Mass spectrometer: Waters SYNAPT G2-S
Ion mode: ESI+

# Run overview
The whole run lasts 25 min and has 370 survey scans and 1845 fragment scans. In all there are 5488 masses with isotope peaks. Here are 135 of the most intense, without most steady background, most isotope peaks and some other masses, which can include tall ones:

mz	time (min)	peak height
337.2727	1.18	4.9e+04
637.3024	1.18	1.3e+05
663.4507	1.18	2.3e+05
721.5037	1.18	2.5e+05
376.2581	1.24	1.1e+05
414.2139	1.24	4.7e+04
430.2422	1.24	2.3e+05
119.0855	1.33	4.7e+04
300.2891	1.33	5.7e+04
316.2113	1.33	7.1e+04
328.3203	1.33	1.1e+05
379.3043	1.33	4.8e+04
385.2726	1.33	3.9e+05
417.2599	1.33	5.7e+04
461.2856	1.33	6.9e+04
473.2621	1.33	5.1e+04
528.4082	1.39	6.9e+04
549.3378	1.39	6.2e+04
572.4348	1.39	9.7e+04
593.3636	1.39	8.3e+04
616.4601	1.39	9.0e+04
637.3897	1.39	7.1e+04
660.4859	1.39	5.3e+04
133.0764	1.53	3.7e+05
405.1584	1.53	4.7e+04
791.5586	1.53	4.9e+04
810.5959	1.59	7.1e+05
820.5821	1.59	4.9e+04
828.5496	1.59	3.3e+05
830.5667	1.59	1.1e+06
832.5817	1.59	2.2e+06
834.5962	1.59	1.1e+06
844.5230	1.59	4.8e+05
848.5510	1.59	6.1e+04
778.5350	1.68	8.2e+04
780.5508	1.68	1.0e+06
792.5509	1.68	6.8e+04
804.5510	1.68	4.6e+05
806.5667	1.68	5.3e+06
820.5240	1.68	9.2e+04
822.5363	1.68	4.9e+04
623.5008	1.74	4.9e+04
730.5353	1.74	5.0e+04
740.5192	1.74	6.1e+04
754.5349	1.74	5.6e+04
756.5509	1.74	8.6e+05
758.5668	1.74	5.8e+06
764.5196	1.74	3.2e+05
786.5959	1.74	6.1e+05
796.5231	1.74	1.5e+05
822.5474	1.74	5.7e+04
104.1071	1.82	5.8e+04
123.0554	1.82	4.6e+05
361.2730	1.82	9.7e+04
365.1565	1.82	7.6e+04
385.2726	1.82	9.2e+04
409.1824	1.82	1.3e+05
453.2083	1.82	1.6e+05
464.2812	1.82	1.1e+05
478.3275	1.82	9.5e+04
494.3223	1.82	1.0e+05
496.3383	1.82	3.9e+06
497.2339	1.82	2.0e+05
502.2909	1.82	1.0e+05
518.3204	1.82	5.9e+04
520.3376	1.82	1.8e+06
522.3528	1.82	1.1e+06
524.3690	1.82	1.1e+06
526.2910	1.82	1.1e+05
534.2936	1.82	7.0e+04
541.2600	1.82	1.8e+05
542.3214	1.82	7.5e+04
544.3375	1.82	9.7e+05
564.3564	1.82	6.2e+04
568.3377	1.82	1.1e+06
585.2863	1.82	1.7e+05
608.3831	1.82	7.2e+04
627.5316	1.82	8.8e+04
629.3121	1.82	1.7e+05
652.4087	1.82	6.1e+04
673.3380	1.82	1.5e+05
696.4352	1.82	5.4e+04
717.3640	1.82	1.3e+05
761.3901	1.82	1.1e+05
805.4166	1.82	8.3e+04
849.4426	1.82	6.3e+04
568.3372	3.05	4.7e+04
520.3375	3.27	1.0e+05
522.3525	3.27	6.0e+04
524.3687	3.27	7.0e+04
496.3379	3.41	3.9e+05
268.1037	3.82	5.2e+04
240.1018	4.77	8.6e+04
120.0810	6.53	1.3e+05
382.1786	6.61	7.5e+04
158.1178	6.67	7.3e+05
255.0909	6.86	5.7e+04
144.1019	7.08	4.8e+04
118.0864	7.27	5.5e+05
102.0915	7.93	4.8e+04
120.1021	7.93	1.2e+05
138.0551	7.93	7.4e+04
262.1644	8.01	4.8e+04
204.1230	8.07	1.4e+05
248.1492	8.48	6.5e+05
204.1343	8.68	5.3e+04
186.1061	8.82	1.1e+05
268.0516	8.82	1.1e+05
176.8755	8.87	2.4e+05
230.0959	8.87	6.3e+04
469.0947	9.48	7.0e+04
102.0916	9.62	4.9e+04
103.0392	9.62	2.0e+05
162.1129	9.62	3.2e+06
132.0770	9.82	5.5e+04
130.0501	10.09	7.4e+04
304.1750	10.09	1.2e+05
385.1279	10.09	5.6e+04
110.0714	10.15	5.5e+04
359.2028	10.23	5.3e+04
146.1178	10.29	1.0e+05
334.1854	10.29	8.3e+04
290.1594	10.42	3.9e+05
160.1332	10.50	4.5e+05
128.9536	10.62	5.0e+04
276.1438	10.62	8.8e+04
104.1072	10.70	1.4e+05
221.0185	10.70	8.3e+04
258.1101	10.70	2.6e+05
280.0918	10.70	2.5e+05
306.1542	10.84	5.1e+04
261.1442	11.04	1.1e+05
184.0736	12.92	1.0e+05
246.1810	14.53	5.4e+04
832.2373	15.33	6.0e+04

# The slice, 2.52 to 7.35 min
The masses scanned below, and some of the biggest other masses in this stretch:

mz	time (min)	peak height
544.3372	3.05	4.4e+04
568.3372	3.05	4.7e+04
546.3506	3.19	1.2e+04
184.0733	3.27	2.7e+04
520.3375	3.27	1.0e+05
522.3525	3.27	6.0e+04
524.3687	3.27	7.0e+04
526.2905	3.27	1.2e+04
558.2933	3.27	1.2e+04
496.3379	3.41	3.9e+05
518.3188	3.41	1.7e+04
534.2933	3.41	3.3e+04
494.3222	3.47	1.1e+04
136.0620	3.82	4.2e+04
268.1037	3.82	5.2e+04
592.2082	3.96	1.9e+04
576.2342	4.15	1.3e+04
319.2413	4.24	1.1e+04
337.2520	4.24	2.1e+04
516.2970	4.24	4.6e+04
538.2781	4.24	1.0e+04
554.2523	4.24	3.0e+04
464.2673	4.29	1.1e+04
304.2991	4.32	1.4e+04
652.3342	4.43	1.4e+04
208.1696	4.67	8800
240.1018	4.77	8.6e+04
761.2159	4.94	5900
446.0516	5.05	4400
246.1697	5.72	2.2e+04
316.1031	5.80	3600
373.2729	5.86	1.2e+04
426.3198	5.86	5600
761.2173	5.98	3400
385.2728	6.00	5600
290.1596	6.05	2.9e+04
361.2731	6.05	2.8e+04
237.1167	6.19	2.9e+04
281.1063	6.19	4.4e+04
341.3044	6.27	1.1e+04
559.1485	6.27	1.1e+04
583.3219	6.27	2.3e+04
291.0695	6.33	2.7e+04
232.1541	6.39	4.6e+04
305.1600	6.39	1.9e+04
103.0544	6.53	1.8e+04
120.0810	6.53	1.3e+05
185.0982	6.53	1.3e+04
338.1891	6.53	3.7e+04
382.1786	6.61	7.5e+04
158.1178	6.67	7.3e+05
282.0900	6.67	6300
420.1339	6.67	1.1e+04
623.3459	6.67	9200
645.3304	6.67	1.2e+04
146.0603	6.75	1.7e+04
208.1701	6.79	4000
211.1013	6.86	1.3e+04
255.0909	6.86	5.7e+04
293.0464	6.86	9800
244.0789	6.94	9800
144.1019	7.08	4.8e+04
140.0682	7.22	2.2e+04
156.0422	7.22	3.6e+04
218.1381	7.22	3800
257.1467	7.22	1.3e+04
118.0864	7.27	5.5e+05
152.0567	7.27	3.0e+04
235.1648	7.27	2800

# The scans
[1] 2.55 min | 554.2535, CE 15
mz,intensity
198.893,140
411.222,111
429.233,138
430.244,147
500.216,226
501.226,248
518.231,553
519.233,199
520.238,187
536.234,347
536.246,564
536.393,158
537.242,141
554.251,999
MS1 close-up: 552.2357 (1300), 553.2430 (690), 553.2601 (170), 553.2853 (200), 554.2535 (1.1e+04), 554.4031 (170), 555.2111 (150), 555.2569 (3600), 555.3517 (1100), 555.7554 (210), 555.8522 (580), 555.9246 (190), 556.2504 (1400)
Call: C26H45KNO7S+; most likely C26H45NO7S as [M+K]+. No structure assigned. Another ion of the same compound would help confirm this.
Peak formulas, by exact mass:
- 554.251 = precursor
- 536.246 = C26H43KNO6S+ (H2O lost)
- 518.231 = C26H41KNO5S+ (2 H2O lost)
- 501.226 = C23H42KO7S+ (C3H3N lost)
- 430.244 = C25H36NO3S+
- 429.233 = C22H37O6S+
- 411.222 = C22H35O5S+

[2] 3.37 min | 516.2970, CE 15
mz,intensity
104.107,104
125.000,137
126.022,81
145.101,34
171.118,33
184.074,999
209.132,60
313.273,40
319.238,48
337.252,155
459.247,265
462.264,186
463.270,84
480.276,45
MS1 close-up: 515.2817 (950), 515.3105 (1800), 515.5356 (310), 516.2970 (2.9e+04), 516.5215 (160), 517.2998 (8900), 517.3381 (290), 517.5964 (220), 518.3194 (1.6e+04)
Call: This mass peaks at the same time as that of scan 1, and together they fit one molecule, C26H45NO7S, as [M+K]+ there and [M+H]+ here. Without that clue: Fragments with one fitting formula: 104.107 C5H14NO+.

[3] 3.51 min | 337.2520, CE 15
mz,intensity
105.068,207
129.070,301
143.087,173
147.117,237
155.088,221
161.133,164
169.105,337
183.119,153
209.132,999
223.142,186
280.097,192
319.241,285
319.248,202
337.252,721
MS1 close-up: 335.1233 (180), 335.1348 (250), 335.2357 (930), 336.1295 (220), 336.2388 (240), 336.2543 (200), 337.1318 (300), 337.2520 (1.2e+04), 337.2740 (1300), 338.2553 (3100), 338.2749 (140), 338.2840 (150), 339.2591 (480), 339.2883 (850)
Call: Ion formula probably C24H33O+.

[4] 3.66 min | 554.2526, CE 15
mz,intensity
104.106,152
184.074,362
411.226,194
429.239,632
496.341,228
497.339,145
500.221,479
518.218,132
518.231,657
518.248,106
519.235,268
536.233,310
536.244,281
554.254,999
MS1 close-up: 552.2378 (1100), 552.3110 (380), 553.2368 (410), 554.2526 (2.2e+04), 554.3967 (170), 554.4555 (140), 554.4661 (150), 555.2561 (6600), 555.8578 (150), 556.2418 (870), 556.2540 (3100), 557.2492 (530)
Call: Mass differences fit H2O to 536.244, 3 H2O to 500.221. Fragments with one fitting formula: 104.106 C5H14NO+.

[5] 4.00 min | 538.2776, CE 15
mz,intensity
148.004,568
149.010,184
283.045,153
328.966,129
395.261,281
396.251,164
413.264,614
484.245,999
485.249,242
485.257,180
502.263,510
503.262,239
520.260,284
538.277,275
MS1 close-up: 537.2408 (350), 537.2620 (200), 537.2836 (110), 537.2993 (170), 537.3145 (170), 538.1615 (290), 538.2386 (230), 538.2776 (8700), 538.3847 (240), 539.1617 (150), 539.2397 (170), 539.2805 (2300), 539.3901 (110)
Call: This mass peaks at the same time as that of scan 1, and together they fit one molecule, C26H45NO7S, as [M+K]+ there and [M+Na]+ here. [M+Na]+ of C26H45NO7S: Taurocholic acid, CC(CCC(=O)NCCS(=O)(=O)O)C1CCC2C3C(O)CC4CC(O)CCC4(C)C3CC(O)C12C, or an isomer much like it. Likely class: Steroids and steroid derivatives.
Possible structures for C26H45NO7S [M+Na]+ (probability):
- Taurocholic acid, CC(CCC(=O)NCCS(=O)(=O)O)C1CCC2C3C(O)CC4CC(O)CCC4(C)C3CC(O)C12C, p=16%
- CC(CCC(=O)NCCS(=O)(=O)O)C1CCC2C3CC(O)C4CC(O)CCC4(C)C3CC(O)C12C, p=7%
- CC(CCC(=O)NCCS(=O)(=O)O)C1CCC2C3(O)CCC4CC(O)CCC4(C)C3CC(O)C12C, p=5%
- CC(CCC(=O)NCCS(=O)(=O)O)C1CCC2(O)C3C(O)CC4CC(O)CCC4(C)C3CCC12C, p=5%
- none of these, p=67%
Peak formulas, by exact mass:
- 538.277 = precursor
- 413.264 = C24H38NaO4+

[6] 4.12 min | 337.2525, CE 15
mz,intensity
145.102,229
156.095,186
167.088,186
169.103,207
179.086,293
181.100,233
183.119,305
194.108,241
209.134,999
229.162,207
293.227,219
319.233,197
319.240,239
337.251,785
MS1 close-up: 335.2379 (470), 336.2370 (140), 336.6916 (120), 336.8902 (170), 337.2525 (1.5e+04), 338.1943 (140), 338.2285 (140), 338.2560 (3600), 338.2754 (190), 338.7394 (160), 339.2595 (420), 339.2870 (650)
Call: Ion formula probably C24H33O+. The call may need more than this one scan.

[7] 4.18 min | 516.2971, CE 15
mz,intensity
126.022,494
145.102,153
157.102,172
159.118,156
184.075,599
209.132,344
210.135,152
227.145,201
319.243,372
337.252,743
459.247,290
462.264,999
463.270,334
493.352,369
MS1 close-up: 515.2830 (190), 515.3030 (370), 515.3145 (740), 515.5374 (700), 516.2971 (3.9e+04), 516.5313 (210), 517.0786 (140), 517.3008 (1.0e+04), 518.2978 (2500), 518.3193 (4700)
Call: Comes out with scan 5, and the two masses fit one molecule, C26H45NO7S, as [M+Na]+ there and [M+H]+ here. [M+H]+ of C26H45NO7S. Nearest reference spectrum Taurocholic acid, CC(CCC(=O)NCCS(=O)(=O)O)C1CCC2C3C(O)CC4CC(O)CCC4(C)C3CC(O)C12C; the fit is partial, so an isomer is as likely.
Peak formulas, by exact mass:
- 337.252 = C24H33O+
- 319.243 = C24H31+
- 227.145 = C16H19O+
- 209.132 = C16H17+
- 159.118 = C12H15+
- 157.102 = C12H13+
- 145.102 = C11H13+
- 126.022 = C2H8NO3S+

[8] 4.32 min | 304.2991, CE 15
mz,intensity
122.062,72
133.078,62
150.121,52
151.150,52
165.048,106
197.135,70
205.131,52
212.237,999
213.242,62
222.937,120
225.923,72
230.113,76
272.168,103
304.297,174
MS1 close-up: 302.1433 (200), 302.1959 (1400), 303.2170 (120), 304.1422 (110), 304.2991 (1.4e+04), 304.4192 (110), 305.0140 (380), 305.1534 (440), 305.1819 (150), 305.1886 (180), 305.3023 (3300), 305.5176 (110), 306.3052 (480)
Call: [M]+ of C21H38N; a weak lead is Benzododecinium, CCCCCCCCCCCC[N+](C)(C)Cc1ccccc1 or something close to it. Likely class: Benzene and substituted derivatives.
Peak formulas, by exact mass:
- 304.297 = precursor
- 212.237 = C14H30N+ (C7H8 lost)

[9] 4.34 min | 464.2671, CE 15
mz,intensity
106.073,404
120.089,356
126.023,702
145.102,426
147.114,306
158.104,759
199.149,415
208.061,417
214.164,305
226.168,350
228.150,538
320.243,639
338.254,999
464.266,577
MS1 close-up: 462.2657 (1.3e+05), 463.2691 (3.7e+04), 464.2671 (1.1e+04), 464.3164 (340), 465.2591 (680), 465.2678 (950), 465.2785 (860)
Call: Fragments with one fitting formula: 145.102 C11H13+.

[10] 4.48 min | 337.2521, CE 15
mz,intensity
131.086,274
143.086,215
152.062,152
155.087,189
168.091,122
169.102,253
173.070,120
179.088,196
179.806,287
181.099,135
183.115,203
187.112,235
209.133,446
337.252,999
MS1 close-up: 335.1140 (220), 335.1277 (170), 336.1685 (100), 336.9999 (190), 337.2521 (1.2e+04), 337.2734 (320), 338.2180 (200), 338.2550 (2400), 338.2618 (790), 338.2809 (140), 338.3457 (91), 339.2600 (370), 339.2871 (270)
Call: Ion formula probably C24H33O+. This scan alone may not settle the call.

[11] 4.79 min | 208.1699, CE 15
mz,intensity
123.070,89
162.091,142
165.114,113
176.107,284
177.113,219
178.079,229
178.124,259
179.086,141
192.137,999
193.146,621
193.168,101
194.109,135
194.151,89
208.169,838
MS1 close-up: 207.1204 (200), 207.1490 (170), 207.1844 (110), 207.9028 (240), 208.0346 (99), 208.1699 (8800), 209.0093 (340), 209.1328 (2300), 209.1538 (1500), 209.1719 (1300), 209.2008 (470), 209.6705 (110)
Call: Ion formula probably C13H22NO+. This scan alone may not settle the call.

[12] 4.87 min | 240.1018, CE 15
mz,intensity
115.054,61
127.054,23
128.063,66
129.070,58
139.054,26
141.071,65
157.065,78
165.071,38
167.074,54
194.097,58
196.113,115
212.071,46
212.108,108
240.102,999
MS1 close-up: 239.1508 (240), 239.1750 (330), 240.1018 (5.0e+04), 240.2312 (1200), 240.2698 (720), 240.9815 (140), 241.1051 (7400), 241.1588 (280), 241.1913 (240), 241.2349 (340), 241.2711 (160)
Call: Ion formula probably C15H14NO2+.
Peak formulas, by exact mass:
- 240.102 = precursor
- 212.108 = C14H14NO+ (CO lost)
- 212.071 = C13H10NO2+ (C2H4 lost)
- 196.113 = C14H14N+ (CO2 lost)
- 194.097 = C14H12N+ (CH2O2 lost)
- 167.074 = C12H9N+•
- 165.071 = C13H9+ (C2H5NO2 lost)
- 157.065 = C11H9O+ (C4H5NO lost)
- 141.071 = C11H9+ (C4H5NO2 lost)
- 139.054 = C11H7+
- 129.070 = C10H9+
- 128.063 = C10H8+•
- 127.054 = C10H7+
- 115.054 = C9H7+

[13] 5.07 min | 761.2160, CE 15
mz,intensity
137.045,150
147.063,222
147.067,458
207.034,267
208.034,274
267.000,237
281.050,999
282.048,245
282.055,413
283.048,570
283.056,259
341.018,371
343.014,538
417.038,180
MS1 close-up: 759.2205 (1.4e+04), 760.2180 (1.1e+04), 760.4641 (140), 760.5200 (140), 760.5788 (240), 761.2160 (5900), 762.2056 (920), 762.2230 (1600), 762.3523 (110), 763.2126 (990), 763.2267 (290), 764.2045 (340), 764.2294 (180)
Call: Likely siloxane background ion.

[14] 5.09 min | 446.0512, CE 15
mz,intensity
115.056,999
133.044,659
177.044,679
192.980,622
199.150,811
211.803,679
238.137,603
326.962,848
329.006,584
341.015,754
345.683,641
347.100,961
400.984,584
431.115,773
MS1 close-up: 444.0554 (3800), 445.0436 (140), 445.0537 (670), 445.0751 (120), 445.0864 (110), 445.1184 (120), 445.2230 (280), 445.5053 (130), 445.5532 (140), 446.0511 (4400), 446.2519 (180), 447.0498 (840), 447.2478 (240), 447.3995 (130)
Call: Ion formula probably C20H21BrN3O2S+.

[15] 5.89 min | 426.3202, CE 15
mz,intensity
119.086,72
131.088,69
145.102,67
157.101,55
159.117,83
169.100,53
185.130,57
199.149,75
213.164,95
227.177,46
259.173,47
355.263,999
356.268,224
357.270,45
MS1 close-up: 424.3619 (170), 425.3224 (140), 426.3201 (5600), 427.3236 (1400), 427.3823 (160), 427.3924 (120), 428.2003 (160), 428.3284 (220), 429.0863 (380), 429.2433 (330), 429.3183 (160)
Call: [M+NH4]+ of C24H40O5: cholic acid, CC(CCC(=O)O)C1CCC2C3C(O)CC4CC(O)CCC4(C)C3CC(O)C12C, or an isomer much like it.
Possible structures for C24H40O5 [M+NH4]+ (probability):
- cholic acid, CC(CCC(=O)O)C1CCC2C3C(O)CC4CC(O)CCC4(C)C3CC(O)C12C, p=44%
- Muricholic acid, CC(CCC(=O)O)C1CCC2C3C(O)C(O)C4CC(O)CCC4(C)C3CCC12C, p=10%
- CC(CCC(=O)O)C1C(O)CC2C3C(O)CC4CCCCC4(C)C3CC(O)C21C, p=7%
- CC(CCC(=O)O)C1CC(O)C2C3CCC4CC(O)CCC4(C)C3C(O)CC12C, p=5%
- 1,3,12-Trihydroxycholan-24-oic acid, CC(CCC(=O)O)C1CCC2C3CCC4CC(O)CC(O)C4(C)C3CC(O)C12C, p=4%
- none of these, p=30%
Peak formulas, by exact mass:
- 355.263 = C24H35O2+
- 213.164 = C16H21+
- 199.149 = C15H19+
- 159.117 = C12H15+
- 157.101 = C12H13+
- 145.102 = C11H13+
- 119.086 = C9H11+

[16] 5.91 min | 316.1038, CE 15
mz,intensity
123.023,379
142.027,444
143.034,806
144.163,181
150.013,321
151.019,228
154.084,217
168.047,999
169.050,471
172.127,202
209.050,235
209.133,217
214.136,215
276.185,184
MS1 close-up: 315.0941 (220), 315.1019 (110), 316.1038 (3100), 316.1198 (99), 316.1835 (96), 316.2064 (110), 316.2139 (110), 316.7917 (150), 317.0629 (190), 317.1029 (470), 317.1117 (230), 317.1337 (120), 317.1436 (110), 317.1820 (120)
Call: Not annotated.

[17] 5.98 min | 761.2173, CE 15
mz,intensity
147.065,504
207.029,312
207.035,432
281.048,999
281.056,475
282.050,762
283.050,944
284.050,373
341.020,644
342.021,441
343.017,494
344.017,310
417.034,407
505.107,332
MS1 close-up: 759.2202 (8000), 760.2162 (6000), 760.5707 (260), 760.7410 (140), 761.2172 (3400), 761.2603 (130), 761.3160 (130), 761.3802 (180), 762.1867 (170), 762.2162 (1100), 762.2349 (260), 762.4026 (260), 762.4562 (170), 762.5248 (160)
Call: Likely siloxane background ion. This scan alone may not settle the call.

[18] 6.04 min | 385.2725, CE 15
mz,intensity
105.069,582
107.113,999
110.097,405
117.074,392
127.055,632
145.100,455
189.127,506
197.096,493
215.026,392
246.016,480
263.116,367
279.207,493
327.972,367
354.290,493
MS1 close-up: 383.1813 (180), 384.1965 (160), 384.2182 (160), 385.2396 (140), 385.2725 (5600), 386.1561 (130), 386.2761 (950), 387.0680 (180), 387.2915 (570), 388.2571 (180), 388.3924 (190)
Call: Fragments with one fitting formula: 127.055 C10H7+, 110.097 C7H12N+.

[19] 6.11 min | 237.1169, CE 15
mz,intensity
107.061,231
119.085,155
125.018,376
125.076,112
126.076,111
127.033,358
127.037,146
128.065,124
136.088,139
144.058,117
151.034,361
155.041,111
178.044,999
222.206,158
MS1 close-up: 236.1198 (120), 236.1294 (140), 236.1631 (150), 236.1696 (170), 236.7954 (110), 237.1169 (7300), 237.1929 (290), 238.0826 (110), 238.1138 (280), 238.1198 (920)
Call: Mass differences fit C3H9N to 178.044. Fragments with one fitting formula: 119.085 C9H11+. Ranked ion formulas (unconfirmed): C11H17N4S+ 0.14.

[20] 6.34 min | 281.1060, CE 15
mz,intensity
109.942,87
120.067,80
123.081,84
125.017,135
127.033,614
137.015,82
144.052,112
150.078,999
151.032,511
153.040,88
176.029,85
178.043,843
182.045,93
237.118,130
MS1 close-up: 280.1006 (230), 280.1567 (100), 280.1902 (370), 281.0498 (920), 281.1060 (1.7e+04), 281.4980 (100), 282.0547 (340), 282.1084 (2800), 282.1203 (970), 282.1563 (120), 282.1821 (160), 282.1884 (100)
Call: Mass differences fit CO2 to 237.118. Ranked ion formulas (unconfirmed): C12H17N4O2S+ 0.54. Under C12H17N4O2S+: peaks explained: 237.118 C11H17N4S+, 178.043 C8H8N3S+, 153.040 C5H5N4O2+, 151.032 C7H7N2S+, 127.033 C5H7N2S+, 125.017 C5H5N2S+, 123.081 C8H11O+.

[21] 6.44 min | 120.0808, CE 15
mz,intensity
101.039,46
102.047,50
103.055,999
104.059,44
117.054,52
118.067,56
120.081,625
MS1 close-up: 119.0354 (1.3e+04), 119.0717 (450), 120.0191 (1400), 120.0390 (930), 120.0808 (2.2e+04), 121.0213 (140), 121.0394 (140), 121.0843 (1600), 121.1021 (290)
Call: The ion is C8H10N+.
Peak formulas, by exact mass:
- 120.081 = precursor
- 103.055 = C8H7+ (NH3 lost)

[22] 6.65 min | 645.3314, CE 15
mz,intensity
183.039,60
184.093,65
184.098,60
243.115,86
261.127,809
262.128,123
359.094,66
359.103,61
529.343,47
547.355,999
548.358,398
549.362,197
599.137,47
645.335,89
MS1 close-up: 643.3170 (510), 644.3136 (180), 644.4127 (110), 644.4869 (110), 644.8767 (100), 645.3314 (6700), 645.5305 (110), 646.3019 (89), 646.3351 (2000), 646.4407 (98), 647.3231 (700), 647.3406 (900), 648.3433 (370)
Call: C31H54N2O8PS+; most likely C31H53N2O8PS as [M+H]+. No structure assigned.

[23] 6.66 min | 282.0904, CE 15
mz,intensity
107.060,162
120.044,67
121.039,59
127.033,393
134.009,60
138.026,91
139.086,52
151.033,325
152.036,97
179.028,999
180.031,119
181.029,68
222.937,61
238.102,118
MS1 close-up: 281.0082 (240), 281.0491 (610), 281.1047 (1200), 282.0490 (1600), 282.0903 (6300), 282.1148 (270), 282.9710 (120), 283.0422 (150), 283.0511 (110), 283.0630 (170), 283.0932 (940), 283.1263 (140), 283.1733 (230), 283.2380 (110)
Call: Ion formula probably C12H16N3O3S+.
Peak formulas, by exact mass:
- 238.102 = C11H16N3OS+ (CO2 lost)
- 179.028 = C8H7N2OS+
- 151.033 = C7H7N2S+
- 139.086 = C7H11N2O+
- 127.033 = C5H7N2S+
- 120.044 = C7H6NO+
- 107.060 = C6H7N2+

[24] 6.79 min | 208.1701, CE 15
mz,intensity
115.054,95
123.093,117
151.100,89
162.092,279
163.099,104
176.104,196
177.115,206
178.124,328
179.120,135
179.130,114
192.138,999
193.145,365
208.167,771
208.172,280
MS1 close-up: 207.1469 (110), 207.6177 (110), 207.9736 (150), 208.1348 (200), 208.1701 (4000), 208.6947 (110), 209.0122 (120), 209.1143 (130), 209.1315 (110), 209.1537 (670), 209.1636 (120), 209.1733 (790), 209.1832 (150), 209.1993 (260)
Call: Ion formula probably C13H22NO+.
Possible structures for C13H21NO [M+H]+ (probability):
- CC(C)(C)c1ccc(O)c(C(C)(C)C)n1 (in silico), p=13%
- none of these, p=87%
Peak formulas, by exact mass:
- 208.172 = precursor
- 192.138 = C12H18NO+ (CH4 lost)
- 178.124 = C11H16NO+ (C2H6 lost)

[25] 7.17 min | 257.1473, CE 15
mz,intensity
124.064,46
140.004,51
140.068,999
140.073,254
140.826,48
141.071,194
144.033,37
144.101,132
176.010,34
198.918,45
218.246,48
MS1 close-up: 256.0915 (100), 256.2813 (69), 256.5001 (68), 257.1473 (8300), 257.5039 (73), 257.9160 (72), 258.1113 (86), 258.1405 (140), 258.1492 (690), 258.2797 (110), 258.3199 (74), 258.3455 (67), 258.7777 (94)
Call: The ion is C10H22N2NaO4+. Another ion of the same compound would help confirm this.
Peak formulas, by exact mass:
- 140.068 = C5H11NNaO2+

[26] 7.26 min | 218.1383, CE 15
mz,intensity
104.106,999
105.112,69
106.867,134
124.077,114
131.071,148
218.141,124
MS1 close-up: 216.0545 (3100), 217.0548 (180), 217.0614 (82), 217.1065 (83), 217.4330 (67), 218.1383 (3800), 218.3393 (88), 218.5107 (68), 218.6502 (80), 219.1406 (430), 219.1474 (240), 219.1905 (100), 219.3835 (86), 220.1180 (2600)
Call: The ion is C10H20NO4+.
Peak formulas, by exact mass:
- 218.141 = precursor
- 131.071 = C6H11O3+ (C4H9NO lost)
- 124.077 = C7H10NO+
- 104.106 = C5H14NO+

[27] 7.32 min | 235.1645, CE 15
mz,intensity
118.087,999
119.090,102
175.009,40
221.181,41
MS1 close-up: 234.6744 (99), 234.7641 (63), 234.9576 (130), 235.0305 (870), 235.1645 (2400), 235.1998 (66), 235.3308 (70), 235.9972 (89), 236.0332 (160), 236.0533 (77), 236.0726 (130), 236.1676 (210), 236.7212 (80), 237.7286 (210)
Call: Ion formula probably C10H23N2O4+.
Peak formulas, by exact mass:
- 118.087 = C5H12NO2+

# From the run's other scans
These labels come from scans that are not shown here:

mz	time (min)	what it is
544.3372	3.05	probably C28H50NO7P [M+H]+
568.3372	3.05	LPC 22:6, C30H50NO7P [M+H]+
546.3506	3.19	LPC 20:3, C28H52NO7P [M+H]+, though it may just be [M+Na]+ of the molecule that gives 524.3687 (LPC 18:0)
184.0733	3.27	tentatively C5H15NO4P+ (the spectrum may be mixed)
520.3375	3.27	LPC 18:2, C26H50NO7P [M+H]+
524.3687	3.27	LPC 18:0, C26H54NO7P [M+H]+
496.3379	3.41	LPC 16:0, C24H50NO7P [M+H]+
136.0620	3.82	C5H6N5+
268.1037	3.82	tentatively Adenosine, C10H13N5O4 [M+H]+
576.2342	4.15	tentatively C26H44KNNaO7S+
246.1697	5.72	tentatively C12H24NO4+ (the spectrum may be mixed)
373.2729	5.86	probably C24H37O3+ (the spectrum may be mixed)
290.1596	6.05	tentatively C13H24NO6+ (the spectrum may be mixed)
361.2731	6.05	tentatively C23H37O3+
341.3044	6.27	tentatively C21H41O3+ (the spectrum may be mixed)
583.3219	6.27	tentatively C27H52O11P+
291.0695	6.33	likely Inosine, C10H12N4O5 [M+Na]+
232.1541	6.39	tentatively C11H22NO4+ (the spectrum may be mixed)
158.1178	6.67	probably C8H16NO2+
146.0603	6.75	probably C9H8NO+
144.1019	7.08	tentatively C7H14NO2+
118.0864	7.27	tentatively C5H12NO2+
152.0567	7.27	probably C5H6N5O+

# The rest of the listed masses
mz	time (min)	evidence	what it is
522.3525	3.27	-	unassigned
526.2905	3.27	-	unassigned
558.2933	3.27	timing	probably [M+K]+ of the molecule that gives 520.3375 (LPC 18:2)
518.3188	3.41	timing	probably [M+Na]+ of the molecule that gives 496.3379 (LPC 16:0)
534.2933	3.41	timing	probably [M+K]+ of the molecule that gives 496.3379 (LPC 16:0)
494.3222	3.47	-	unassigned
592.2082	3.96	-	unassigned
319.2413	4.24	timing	probably an in-source fragment of the molecule that gives 337.2520 (tentatively C24H33O+)
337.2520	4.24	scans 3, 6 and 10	tentatively C24H33O+
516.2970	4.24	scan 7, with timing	probably [M+H]+ of the molecule that gives 538.2781 (Taurocholic acid or an isomer)
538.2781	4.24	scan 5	Taurocholic acid or an isomer, C26H45NO7S [M+Na]+
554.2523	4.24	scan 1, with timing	probably [M+K]+ of the molecule that gives 538.2781 (Taurocholic acid or an isomer)
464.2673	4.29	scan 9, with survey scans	probably an isotope peak of 462.2657
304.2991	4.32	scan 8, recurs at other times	tentatively Benzododecinium or an isomer, C21H38N [M]+, usually a lab contaminant (perhaps background, or a peak's tail)
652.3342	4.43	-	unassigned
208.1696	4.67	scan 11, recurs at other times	tentatively C13H22NO+ (perhaps background, or a peak's tail)
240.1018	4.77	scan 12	tentatively C15H14NO2+
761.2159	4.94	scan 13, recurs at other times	probably a siloxane background ion (perhaps background, or a peak's tail)
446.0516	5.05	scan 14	tentatively C20H21BrN3O2S+
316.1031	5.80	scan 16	unassigned
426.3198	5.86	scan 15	cholic acid or an isomer, C24H40O5 [M+NH4]+
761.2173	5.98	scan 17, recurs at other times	probably a siloxane background ion (perhaps background, or a peak's tail)
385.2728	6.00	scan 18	unassigned
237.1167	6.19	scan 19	unassigned
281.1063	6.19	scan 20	unassigned
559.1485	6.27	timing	probably [2M+Na]+ of the molecule that gives 291.0695 (likely Inosine)
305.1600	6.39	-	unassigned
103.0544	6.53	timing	probably an in-source fragment of the molecule that gives 120.0810 (C8H10N+)
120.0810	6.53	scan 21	C8H10N+
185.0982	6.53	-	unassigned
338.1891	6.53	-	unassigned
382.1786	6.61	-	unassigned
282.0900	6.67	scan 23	tentatively C12H16N3O3S+
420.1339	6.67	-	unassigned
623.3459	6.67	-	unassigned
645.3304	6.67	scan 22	probably C31H53N2O8PS [M+H]+
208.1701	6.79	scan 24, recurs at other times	tentatively C13H22NO+ (perhaps background, or a peak's tail)
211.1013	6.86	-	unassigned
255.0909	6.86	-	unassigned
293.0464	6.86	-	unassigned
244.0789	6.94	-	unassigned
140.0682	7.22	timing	probably an in-source fragment of the molecule that gives 257.1467 (C10H22N2NaO4+)
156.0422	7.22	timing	probably [M+K]+ of the molecule that gives 118.0864 (tentatively C5H11NO2)
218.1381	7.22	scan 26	C10H20NO4+
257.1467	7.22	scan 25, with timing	probably [2M+Na]+ of the molecule that gives 118.0864 (tentatively C5H11NO2)
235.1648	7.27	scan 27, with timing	probably [2M+H]+ of the molecule that gives 118.0864 (tentatively C5H11NO2)

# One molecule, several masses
- At 3.27 min, 2 masses probably come from one molecule, LPC 18:2 (C26H50NO7P): 520.3375 [M+H]+ and 558.2933 [M+K]+.
- At 3.41 min, 3 masses probably come from one molecule, LPC 16:0 (C24H50NO7P): 496.3379 [M+H]+, 518.3188 [M+Na]+ and 534.2933 [M+K]+.
- At 4.24 min, 3 masses probably come from one molecule, Taurocholic acid or an isomer (C26H45NO7S): 538.2781 [M+Na]+, 516.2970 [M+H]+ and 554.2523 [M+K]+.
- At 6.33 min, 2 masses probably come from one molecule, likely Inosine (C10H12N4O5): 291.0695 [M+Na]+ and 559.1485 [2M+Na]+.
- At 7.27 min, 4 masses probably come from one molecule, C5H11NO2: 118.0864 [M+H]+, 156.0422 [M+K]+, 235.1648 [2M+H]+ and 257.1467 [2M+Na]+.